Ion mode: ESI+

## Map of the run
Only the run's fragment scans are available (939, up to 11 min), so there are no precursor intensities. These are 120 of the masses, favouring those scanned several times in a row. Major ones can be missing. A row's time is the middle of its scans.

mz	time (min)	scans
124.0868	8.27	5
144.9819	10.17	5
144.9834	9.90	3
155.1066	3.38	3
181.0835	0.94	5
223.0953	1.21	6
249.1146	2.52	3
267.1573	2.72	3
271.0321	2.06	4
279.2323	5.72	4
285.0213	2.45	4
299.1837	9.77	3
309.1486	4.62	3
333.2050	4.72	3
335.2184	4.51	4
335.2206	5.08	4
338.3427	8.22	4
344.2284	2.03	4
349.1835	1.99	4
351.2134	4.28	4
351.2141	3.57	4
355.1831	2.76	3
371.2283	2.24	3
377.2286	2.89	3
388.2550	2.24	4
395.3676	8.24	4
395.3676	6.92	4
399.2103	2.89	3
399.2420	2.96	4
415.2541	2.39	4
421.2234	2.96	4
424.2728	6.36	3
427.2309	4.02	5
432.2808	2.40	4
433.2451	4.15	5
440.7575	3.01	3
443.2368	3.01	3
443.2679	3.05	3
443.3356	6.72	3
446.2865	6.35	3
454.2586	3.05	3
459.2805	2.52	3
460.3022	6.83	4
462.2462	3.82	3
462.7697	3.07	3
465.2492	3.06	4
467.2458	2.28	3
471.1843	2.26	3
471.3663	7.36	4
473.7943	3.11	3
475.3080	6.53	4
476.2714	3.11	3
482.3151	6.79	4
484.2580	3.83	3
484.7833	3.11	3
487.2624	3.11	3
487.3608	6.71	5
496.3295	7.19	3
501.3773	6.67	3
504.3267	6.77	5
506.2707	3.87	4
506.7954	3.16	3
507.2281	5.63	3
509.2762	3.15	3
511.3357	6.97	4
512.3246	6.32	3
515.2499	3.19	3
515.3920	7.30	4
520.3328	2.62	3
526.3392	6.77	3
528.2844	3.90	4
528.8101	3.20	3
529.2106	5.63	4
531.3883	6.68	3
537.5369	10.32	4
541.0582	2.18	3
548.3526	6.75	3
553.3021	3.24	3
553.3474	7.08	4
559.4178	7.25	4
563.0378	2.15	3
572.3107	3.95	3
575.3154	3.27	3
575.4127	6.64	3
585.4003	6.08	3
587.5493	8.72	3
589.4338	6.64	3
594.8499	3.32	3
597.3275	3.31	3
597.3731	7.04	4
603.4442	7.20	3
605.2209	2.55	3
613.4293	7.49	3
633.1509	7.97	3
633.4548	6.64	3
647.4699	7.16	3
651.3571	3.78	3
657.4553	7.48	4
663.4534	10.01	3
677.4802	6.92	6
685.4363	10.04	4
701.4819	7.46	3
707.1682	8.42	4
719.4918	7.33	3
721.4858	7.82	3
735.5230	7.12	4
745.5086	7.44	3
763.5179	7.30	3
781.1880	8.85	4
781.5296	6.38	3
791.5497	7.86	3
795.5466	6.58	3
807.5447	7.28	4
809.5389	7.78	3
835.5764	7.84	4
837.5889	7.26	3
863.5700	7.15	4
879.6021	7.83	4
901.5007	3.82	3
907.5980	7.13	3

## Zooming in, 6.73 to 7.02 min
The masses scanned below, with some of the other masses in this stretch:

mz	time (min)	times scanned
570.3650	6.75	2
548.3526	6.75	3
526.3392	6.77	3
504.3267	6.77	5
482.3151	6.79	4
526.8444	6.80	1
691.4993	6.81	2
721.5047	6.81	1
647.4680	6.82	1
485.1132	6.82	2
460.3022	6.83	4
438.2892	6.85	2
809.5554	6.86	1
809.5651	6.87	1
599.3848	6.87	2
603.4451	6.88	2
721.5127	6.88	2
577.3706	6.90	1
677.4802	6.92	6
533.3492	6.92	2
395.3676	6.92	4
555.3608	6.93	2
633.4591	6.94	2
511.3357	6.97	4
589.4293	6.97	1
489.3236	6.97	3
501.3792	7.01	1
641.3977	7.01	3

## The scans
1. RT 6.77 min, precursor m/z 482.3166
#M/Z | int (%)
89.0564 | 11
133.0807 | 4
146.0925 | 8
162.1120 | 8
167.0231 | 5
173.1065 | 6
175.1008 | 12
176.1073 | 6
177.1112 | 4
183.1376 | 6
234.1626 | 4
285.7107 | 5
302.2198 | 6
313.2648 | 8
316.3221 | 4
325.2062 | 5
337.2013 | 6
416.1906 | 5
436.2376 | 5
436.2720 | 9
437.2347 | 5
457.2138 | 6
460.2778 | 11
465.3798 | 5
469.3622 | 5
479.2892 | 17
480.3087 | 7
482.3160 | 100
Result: Fragments with one fitting formula: 173.1065 C11H13N2+, 162.1120 C7H16NO3+.

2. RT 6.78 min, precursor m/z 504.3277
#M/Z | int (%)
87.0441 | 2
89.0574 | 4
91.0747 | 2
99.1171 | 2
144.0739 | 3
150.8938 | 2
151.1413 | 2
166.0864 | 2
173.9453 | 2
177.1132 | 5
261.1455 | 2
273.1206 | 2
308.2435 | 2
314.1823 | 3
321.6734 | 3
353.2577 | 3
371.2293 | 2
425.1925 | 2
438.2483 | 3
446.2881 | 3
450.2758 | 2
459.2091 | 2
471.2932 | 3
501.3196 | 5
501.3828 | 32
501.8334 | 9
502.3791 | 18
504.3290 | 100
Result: Fragments with one fitting formula: 166.0864 C9H12NO2+, 99.1171 C7H15+, 91.0747 C4H11O2+, 87.0441 C4H7O2+.

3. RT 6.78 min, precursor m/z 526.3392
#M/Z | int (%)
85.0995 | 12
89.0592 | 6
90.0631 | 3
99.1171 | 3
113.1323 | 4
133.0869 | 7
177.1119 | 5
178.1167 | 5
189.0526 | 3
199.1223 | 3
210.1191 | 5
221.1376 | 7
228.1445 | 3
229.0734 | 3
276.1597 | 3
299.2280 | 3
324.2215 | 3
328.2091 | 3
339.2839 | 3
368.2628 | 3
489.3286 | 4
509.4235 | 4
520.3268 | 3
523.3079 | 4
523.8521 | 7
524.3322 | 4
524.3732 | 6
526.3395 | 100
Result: Fragments with one fitting formula: 113.1323 C8H17+, 99.1171 C7H15+, 89.0592 C4H9O2+.

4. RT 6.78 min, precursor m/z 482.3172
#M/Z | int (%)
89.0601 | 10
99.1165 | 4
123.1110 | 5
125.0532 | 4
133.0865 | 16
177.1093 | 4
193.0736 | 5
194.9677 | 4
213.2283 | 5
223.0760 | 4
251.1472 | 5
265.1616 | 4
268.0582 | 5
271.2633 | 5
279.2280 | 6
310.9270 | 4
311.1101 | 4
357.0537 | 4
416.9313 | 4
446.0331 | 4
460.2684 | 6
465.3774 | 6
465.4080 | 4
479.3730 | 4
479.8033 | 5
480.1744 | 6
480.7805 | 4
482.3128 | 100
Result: Fragments with one fitting formula: 99.1165 C7H15+, 89.0601 C4H9O2+.

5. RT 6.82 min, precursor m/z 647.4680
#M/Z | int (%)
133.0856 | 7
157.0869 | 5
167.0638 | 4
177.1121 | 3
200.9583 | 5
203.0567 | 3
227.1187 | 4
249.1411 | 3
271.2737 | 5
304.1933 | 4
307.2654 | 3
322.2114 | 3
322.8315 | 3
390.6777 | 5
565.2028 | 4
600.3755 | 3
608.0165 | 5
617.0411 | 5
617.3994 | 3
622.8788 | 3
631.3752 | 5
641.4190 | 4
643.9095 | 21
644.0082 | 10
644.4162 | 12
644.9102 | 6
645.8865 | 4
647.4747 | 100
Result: Fragments with one fitting formula: 133.0856 C6H13O3+.

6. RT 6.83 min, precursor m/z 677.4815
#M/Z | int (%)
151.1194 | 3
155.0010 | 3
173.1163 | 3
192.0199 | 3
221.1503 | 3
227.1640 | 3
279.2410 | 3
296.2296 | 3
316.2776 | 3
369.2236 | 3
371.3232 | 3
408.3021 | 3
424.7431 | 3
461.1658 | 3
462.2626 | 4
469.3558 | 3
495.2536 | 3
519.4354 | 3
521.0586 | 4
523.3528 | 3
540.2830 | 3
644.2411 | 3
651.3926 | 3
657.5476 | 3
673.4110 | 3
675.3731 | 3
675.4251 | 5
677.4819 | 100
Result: Tentative composition C34H70NaO11+. This ion alone may not settle the call.

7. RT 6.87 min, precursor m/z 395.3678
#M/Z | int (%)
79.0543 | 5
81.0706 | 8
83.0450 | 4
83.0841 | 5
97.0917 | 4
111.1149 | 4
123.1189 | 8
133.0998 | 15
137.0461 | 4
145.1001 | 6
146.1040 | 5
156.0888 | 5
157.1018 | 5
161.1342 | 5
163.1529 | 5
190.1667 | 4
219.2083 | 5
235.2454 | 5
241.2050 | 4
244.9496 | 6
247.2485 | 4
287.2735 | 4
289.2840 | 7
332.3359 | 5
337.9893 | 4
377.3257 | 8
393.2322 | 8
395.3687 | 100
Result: The ion is C29H47+. A better scan would help confirm this.

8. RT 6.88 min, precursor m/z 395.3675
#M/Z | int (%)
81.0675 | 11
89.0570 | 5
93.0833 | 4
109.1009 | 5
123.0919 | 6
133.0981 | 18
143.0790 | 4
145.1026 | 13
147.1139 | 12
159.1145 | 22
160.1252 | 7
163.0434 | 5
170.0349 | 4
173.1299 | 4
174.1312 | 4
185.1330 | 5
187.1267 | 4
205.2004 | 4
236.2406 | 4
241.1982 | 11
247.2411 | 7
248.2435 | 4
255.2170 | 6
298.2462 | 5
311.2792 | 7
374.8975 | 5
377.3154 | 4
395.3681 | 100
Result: The ion is C29H47+. A better scan would help confirm this.

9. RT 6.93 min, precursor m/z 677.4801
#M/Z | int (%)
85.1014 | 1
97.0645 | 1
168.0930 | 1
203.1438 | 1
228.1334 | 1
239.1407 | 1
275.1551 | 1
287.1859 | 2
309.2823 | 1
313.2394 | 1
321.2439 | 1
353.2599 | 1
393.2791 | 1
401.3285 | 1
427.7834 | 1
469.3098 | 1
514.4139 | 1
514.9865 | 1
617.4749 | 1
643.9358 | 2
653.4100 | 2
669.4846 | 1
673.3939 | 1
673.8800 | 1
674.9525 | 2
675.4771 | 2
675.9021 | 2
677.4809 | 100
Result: The ion is C34H70NaO11+. This ion alone may not settle the call.

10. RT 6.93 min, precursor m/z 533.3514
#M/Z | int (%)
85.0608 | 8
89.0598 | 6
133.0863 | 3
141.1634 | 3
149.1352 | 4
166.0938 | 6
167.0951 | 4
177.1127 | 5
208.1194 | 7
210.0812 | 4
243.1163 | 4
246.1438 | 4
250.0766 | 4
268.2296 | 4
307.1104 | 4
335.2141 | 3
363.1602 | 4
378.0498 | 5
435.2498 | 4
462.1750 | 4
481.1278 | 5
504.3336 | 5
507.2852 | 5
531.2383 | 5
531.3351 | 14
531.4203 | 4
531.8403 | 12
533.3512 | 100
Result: Fragments with one fitting formula: 141.1634 C10H21+, 133.0863 C6H13O3+, 89.0598 C4H9O2+.

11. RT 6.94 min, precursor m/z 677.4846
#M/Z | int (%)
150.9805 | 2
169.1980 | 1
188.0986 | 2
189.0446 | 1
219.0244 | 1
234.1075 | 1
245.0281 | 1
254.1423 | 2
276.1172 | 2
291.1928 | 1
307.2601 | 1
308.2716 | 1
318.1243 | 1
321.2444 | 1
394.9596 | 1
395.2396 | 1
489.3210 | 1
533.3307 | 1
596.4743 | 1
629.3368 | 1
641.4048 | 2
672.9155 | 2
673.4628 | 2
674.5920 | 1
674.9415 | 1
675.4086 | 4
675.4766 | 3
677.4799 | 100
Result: Tentative composition C34H70NaO11+. This ion alone may not settle the call.

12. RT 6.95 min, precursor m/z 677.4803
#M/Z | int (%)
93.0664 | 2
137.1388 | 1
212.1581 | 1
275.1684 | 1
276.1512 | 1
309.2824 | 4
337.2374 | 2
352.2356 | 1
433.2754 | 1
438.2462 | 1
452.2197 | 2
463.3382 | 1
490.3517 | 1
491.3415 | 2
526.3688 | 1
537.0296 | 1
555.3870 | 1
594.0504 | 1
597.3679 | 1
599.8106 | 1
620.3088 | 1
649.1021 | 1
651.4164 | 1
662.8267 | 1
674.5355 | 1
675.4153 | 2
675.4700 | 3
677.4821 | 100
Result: Tentative composition C34H70NaO11+. This ion alone may not settle the call.

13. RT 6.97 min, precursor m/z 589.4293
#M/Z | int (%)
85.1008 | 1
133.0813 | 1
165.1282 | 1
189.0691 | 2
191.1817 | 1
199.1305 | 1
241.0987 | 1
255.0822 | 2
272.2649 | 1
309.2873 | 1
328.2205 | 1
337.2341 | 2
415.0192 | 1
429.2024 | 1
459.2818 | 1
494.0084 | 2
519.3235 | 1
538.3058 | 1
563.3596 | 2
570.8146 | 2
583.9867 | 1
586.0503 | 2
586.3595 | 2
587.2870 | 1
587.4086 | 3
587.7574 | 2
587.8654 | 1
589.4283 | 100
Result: The ion is C30H62NaO9+. This ion alone may not settle the call.

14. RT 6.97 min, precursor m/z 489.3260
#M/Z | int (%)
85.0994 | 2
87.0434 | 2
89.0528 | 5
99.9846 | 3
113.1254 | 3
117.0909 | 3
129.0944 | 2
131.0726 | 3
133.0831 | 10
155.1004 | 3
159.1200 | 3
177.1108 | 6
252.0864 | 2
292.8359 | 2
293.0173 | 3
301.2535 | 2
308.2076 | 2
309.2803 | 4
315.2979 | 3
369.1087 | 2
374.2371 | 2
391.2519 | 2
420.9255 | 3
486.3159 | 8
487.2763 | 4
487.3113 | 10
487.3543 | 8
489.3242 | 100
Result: Fragments with one fitting formula: 117.0909 C6H13O2+, 87.0434 C4H7O2+.

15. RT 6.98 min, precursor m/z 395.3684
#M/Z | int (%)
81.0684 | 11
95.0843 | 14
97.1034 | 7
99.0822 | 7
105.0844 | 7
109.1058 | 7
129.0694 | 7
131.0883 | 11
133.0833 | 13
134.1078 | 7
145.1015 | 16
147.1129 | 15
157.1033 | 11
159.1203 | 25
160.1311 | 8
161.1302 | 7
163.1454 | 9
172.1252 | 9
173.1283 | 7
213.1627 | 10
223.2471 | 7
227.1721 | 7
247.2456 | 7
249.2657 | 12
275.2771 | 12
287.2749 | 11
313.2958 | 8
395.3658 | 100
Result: Tentative composition C29H47+. A better scan would help confirm this.

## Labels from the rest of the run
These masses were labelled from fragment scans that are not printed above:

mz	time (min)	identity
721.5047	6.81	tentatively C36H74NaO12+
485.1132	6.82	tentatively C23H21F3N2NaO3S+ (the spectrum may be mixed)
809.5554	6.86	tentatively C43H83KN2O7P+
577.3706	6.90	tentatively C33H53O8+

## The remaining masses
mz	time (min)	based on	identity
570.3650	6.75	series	likely a PEG-type polymer or detergent, in a series with steps of C2H4O
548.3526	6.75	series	likely a PEG-type polymer or detergent, in a series with steps of C2H4O
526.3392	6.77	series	likely a PEG-type polymer or detergent, in a series with steps of C2H4O
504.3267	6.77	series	likely a PEG-type polymer or detergent, in a series with steps of C2H4O
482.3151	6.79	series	likely a PEG-type polymer or detergent, in a series with steps of C2H4O
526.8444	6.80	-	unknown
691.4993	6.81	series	likely a PEG-type polymer or detergent, in a series with steps of C2H4O
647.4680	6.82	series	likely a PEG-type polymer or detergent, in a series with steps of C2H4O
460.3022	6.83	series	likely a PEG-type polymer or detergent, in a series with steps of C2H4O
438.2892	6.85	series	likely a PEG-type polymer or detergent, in a series with steps of C2H4O
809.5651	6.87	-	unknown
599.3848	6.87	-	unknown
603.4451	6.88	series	likely a PEG-type polymer or detergent, in a series with steps of C2H4O
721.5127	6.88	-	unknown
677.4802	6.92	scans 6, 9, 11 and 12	tentatively C34H70NaO11+
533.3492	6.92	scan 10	unknown
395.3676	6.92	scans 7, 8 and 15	probably C29H47+
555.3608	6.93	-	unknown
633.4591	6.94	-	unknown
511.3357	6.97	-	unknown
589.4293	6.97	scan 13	probably C30H62NaO9+
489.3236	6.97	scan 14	unknown
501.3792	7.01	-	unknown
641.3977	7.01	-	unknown